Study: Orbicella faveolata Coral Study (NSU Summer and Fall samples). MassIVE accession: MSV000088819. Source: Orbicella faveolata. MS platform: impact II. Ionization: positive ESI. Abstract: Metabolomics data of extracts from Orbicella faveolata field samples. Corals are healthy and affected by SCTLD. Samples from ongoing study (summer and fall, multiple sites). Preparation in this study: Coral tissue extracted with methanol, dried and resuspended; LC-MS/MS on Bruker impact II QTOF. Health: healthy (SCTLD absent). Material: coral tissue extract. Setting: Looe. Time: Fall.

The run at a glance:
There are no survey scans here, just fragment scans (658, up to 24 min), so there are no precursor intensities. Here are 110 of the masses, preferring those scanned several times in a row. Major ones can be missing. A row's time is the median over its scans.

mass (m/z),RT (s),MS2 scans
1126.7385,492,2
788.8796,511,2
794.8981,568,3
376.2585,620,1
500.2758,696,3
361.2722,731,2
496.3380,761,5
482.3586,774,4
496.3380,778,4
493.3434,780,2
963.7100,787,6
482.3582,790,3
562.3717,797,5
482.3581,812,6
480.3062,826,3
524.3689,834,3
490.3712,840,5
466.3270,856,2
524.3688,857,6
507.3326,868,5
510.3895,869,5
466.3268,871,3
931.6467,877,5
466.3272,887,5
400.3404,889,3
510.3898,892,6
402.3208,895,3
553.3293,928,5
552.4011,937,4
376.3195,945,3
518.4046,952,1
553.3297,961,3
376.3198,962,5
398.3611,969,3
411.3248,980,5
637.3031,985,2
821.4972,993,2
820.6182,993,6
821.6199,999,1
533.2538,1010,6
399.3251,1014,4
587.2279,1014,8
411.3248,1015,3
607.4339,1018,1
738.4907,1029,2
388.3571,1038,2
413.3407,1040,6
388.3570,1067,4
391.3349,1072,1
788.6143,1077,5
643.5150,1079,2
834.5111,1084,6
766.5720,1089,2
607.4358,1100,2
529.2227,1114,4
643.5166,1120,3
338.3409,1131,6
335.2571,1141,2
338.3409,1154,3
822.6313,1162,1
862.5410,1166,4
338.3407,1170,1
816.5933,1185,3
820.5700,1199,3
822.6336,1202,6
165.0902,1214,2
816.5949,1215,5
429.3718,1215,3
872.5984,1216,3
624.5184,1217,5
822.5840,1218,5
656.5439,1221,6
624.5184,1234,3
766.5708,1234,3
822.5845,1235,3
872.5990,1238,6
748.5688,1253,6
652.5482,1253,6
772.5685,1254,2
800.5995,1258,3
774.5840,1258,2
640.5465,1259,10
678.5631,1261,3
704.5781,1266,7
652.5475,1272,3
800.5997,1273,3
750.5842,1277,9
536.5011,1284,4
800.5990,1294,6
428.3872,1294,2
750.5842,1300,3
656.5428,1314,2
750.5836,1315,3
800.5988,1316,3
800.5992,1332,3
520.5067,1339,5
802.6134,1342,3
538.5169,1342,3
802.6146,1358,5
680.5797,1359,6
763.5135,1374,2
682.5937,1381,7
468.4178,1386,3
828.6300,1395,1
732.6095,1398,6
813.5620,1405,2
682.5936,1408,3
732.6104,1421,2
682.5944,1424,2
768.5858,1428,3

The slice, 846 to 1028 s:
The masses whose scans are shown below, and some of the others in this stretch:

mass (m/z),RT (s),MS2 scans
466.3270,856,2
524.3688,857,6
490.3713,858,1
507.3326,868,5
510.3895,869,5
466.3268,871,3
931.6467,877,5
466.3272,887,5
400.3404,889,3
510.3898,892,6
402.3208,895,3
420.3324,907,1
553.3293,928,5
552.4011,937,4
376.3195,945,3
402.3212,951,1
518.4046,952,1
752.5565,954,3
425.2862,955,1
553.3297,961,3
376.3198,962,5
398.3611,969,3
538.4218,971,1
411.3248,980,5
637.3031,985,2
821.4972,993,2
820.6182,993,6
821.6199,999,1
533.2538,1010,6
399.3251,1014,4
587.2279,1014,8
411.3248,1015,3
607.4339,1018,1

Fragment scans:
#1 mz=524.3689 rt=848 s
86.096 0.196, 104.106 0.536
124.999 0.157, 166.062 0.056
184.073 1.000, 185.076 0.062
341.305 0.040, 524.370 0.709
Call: Fragments are those of a lysophosphatidylcholine. Mass fits LPC 18:0, C26H54NO7P, as [M+H]+.
Peak formulas, by exact mass:
- m/z 86.096 C5H12N+
- m/z 104.106 C5H14NO+
- m/z 124.999 C2H6O4P+
- m/z 166.062 C5H13NO3P+
- m/z 341.305 C21H41O3+
- m/z 524.370 precursor

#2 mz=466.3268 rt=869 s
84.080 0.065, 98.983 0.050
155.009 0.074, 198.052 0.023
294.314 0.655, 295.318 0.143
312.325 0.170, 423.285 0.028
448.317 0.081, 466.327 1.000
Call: Composition C23H49NO6P+; not identified further. (p = 1.00). Likely class: Glycerophospholipids.
Peak formulas, by exact mass:
- m/z 84.080 C5H10N+
- m/z 98.983 H4O4P+
- m/z 155.009 C3H8O5P+
- m/z 294.314 C20H40N+
- m/z 312.325 C20H42NO+
- m/z 423.285 C21H44O6P+ (loss of C2H5N)
- m/z 448.317 C23H47NO5P+ (loss of H2O)
- m/z 466.327 precursor

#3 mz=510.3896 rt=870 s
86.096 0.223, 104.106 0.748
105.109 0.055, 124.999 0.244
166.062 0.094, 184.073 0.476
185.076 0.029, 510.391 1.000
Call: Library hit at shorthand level: LPC O-18:0 | C26H56NO6P | [M+H]+. The spectrum gives chain length, not branching or attachment site. Class: ether lysophosphatidylcholine.
Peak formulas, by exact mass:
- m/z 86.096 C5H12N+
- m/z 104.106 C5H14NO+
- m/z 124.999 C2H6O4P+
- m/z 166.062 C5H13NO3P+
- m/z 510.391 precursor

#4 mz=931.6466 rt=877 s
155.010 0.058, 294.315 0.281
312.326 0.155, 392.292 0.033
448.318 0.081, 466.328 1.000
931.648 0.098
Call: Best ion formula, uncertain: C46H97N2O12P2+. (p = 0.80).
Peak formulas, by exact mass:
- m/z 155.010 C3H8O5P+
- m/z 294.315 C20H40N+
- m/z 312.326 C20H42NO+
- m/z 931.648 precursor

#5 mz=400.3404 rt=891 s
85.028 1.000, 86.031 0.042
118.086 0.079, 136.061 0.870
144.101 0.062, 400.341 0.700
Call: Composition C23H46NO4+; not identified further. (p = 1.00). Likely class: Fatty Acyls.
Peak formulas, by exact mass:
- m/z 85.028 C4H5O2+
- m/z 118.086 C5H12NO2+
- m/z 144.101 C7H14NO2+
- m/z 400.341 precursor

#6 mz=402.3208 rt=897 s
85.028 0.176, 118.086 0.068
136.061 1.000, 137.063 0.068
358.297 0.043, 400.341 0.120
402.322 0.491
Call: C23H40N5O+; most likely C23H39N5O as [M+H]+. No structure assigned. (p = 0.98).
Structure candidates for C23H39N5O [M+H]+, most likely first:
- CCCCCCCCCCCCCCCCCC(=O)Nc1ncnc2nc[nH]c12 (in silico) 0.20
- other 0.80
Peak formulas, by exact mass:
- m/z 136.061 C5H6N5+
- m/z 402.322 precursor

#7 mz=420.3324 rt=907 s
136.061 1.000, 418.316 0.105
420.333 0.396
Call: Composition C23H42N5O2+; not identified further. Another ion of the same compound would help confirm this. (p = 0.93).
Peak formulas, by exact mass:
- m/z 136.061 C5H6N5+
- m/z 420.333 precursor

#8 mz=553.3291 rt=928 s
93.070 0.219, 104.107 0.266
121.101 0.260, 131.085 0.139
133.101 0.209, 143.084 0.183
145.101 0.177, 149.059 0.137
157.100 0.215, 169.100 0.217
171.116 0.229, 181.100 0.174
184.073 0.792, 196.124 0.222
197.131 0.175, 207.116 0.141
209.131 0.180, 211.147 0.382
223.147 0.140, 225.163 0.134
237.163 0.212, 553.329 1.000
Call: Fragments with one fitting formula: 171.116 C13H15+, 169.100 C13H13+, 157.100 C12H13+, 145.101 C11H13+, 143.084 C11H11+, 133.101 C10H13+, 131.085 C10H11+, 121.101 C9H13+, 104.107 C5H14NO+, 93.070 C7H9+. Often a marker: 104.107 (choline); isomers are possible.

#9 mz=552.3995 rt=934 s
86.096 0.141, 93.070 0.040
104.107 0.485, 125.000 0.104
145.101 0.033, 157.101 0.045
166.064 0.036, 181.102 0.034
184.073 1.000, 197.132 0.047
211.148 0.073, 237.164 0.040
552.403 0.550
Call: Level 3: LPC 20:0 | C28H58NO7P | [M+H]+.
Peak formulas, by exact mass:
- m/z 86.096 C5H12N+
- m/z 104.107 C5H14NO+
- m/z 125.000 C2H6O4P+
- m/z 157.101 C12H13+
- m/z 197.132 C15H17+
- m/z 211.148 C16H19+
- m/z 552.403 precursor

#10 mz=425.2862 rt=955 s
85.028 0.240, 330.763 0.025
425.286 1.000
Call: Best ion formula, uncertain: C22H42NaO6+. Another ion of the same compound would help confirm this. (p = 0.53).
Peak formulas, by exact mass:
- m/z 85.028 C4H5O2+
- m/z 425.286 precursor

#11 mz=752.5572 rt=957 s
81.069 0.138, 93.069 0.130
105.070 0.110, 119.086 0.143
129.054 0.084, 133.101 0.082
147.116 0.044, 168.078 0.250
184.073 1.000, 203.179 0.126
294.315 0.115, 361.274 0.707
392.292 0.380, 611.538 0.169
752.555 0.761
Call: Composition C43H79NO7P+; not identified further. (p = 1.00). Likely class: Glycerophospholipids.
Peak formulas, by exact mass:
- m/z 81.069 C6H9+
- m/z 93.069 C7H9+
- m/z 105.070 C8H9+
- m/z 119.086 C9H11+
- m/z 129.054 C6H9O3+
- m/z 133.101 C10H13+
- m/z 147.116 C11H15+
- m/z 168.078 C5H15NO3P+
- m/z 203.179 C15H23+
- m/z 294.315 C20H40N+
- m/z 361.274 C23H37O3+
- m/z 611.538 C41H71O3+
- m/z 752.555 precursor

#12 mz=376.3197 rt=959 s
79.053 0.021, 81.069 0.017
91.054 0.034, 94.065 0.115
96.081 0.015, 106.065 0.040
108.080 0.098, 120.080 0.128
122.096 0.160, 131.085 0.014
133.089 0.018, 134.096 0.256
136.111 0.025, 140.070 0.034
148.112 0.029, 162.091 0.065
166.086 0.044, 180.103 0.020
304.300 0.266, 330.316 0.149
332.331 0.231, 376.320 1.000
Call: Composition C24H42NO2+; not identified further. (p = 0.99).
Peak formulas, by exact mass:
- m/z 79.053 C6H7+
- m/z 81.069 C6H9+
- m/z 91.054 C7H7+
- m/z 94.065 C6H8N+
- m/z 106.065 C7H8N+
- m/z 108.080 C7H10N+
- m/z 120.080 C8H10N+
- m/z 122.096 C8H12N+
- m/z 131.085 C10H11+
- m/z 134.096 C9H12N+
- m/z 136.111 C9H14N+
- m/z 140.070 C7H10NO2+
- m/z 148.112 C10H14N+
- m/z 162.091 C10H12NO+
- m/z 166.086 C9H12NO2+
- m/z 304.300 C21H38N+ (loss of C3H4O2)
- m/z 330.316 C23H40N+ (loss of CH2O2)
- m/z 332.331 C23H42N+ (loss of CO2)
- m/z 376.320 precursor

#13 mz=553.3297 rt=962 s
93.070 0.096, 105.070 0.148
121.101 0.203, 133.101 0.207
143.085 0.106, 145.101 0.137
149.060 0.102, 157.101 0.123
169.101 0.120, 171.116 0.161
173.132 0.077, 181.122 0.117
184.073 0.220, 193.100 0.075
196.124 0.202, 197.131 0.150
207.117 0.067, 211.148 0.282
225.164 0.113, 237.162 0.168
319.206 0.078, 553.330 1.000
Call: Fragments with one fitting formula: 173.132 C13H17+, 171.116 C13H15+, 169.101 C13H13+, 157.101 C12H13+, 145.101 C11H13+, 143.085 C11H11+, 133.101 C10H13+, 121.101 C9H13+, 105.070 C8H9+, 93.070 C7H9+. Candidate ion formulas, none certain: C37H45O4+ 0.22.

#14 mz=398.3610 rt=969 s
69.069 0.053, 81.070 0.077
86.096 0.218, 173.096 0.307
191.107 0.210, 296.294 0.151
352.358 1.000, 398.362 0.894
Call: C24H48NO3+; most likely C24H47NO3 as [M+H]+. No structure assigned. (p = 0.95).
Structure candidates for C24H47NO3 [M+H]+, most likely first:
- 3-methyl-2-(octadecanoylamino)pentanoic acid, CCCCCCCCCCCCCCCCCC(=O)NC(C(=O)O)C(C)CC 0.17
- 4-methyl-2-(octadecanoylamino)pentanoic acid, CCCCCCCCCCCCCCCCCC(=O)NC(CC(C)C)C(=O)O 0.04
- other 0.79
Peak formulas, by exact mass:
- m/z 69.069 C5H9+
- m/z 81.070 C6H9+
- m/z 86.096 C5H12N+
- m/z 296.294 C19H38NO+
- m/z 352.358 C23H46NO+ (loss of CH2O2)
- m/z 398.362 precursor

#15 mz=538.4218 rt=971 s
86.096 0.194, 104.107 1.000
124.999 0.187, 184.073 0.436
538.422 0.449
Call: C28H61NO6P+; most likely C28H60NO6P as [M+H]+. No structure assigned. (p = 0.88). Likely class: Glycerophospholipids.
Peak formulas, by exact mass:
- m/z 86.096 C5H12N+
- m/z 104.107 C5H14NO+
- m/z 124.999 C2H6O4P+
- m/z 538.422 precursor

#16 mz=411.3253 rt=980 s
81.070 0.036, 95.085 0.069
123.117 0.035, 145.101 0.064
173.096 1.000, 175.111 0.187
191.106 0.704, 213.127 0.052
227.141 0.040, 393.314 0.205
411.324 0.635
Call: Composition C28H43O2+; not identified further. (p = 1.00). Likely class: Steroids and steroid derivatives.
Peak formulas, by exact mass:
- m/z 95.085 C7H11+
- m/z 145.101 C11H13+
- m/z 173.096 C12H13O+
- m/z 175.111 C12H15O+
- m/z 191.106 C12H15O2+
- m/z 213.127 C15H17O+
- m/z 393.314 C28H41O+ (loss of H2O)
- m/z 411.324 precursor

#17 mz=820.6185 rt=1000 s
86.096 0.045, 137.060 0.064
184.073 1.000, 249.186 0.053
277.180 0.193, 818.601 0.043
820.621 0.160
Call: Level 3: PC O-40:6 | C48H86NO7P | [M+H]+.
Peak formulas, by exact mass:
- m/z 86.096 C5H12N+
- m/z 137.060 C8H9O2+
- m/z 277.180 C17H25O3+
- m/z 820.621 precursor

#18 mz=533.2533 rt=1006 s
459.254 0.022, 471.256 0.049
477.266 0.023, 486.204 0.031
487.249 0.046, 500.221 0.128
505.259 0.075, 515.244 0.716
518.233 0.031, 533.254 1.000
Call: C33H33N4O3+; most likely C33H32N4O3 as [M+H]+. No structure assigned. (p = 0.80). Likely class: Tetrapyrroles and derivatives.
Peak formulas, by exact mass:
- m/z 487.249 C32H31N4O+ (loss of CH2O2)
- m/z 500.221 C32H28N4O2+•
- m/z 505.259 C32H33N4O2+ (loss of CO)
- m/z 515.244 C33H31N4O2+ (loss of H2O)
- m/z 533.254 precursor

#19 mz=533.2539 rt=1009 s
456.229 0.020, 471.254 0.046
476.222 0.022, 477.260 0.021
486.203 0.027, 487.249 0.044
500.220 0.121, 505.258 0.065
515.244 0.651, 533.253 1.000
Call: C33H33N4O3+; most likely C33H32N4O3 as [M+H]+. No structure assigned. (p = 0.80). Likely class: Tetrapyrroles and derivatives.
Peak formulas, by exact mass:
- m/z 471.254 C32H31N4+ (loss of CH2O3)
- m/z 487.249 C32H31N4O+ (loss of CH2O2)
- m/z 500.220 C32H28N4O2+•
- m/z 505.258 C32H33N4O2+ (loss of CO)
- m/z 515.244 C33H31N4O2+ (loss of H2O)
- m/z 533.253 precursor

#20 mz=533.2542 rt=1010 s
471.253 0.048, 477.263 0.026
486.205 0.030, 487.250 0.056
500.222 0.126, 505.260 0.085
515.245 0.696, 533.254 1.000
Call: C33H33N4O3+; most likely C33H32N4O3 as [M+H]+. No structure assigned. (p = 0.80). Likely class: Tetrapyrroles and derivatives.
Peak formulas, by exact mass:
- m/z 471.253 C32H31N4+ (loss of CH2O3)
- m/z 487.250 C32H31N4O+ (loss of CH2O2)
- m/z 505.260 C32H33N4O2+ (loss of CO)
- m/z 515.245 C33H31N4O2+ (loss of H2O)
- m/z 533.254 precursor

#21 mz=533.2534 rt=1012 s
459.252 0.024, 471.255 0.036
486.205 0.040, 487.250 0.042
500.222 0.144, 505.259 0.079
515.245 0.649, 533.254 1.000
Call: C33H33N4O3+; most likely C33H32N4O3 as [M+H]+. No structure assigned. (p = 0.80). Likely class: Tetrapyrroles and derivatives.
Peak formulas, by exact mass:
- m/z 471.255 C32H31N4+ (loss of CH2O3)
- m/z 487.250 C32H31N4O+ (loss of CH2O2)
- m/z 500.222 C32H28N4O2+•
- m/z 505.259 C32H33N4O2+ (loss of CO)
- m/z 515.245 C33H31N4O2+ (loss of H2O)
- m/z 533.254 precursor

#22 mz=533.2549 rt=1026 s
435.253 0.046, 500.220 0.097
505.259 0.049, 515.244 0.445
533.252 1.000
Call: C33H33N4O3+; most likely C33H32N4O3 as [M+H]+. No structure assigned. (p = 0.79). Likely class: Tetrapyrroles and derivatives.
Peak formulas, by exact mass:
- m/z 435.253 C29H31N4+ (loss of C4H2O3)
- m/z 500.220 C32H28N4O2+•
- m/z 505.259 C32H33N4O2+ (loss of CO)
- m/z 515.244 C33H31N4O2+ (loss of H2O)
- m/z 533.252 precursor

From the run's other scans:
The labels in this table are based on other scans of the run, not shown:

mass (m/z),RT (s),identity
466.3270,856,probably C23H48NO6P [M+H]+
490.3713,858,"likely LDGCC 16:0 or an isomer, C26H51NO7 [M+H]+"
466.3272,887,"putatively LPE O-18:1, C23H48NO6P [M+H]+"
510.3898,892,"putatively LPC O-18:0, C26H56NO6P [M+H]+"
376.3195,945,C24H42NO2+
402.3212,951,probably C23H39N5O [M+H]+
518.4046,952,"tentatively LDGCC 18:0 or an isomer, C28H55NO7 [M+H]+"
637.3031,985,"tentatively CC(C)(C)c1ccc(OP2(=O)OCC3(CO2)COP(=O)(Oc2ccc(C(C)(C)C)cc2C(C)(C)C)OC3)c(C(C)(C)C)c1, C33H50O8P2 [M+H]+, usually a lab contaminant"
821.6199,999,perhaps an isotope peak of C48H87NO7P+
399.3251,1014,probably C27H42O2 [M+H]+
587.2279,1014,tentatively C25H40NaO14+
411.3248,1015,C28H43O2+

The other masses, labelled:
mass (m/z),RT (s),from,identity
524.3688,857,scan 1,"LPC 18:0, C26H54NO7P [M+H]+"
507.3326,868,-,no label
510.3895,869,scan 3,"putatively LPC O-18:0, C26H56NO6P [M+H]+"
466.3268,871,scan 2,C23H49NO6P+
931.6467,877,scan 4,tentatively C46H97N2O12P2+
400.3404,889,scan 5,C23H46NO4+
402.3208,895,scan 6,probably C23H39N5O [M+H]+
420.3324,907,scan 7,probably C23H42N5O2+
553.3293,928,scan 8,no label
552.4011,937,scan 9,"LPC 20:0, C28H58NO7P [M+H]+"
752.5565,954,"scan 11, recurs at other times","C43H79NO7P+ (perhaps background, or a peak's tail)"
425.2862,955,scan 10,tentatively C22H42NaO6+
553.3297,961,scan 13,no label
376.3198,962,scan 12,C24H42NO2+
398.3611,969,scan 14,probably C24H47NO3 [M+H]+
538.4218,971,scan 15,probably C28H60NO6P [M+H]+
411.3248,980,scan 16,C28H43O2+
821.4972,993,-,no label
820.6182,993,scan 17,"PC O-40:6, C48H86NO7P [M+H]+"
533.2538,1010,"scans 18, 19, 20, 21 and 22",probably C33H32N4O3 [M+H]+
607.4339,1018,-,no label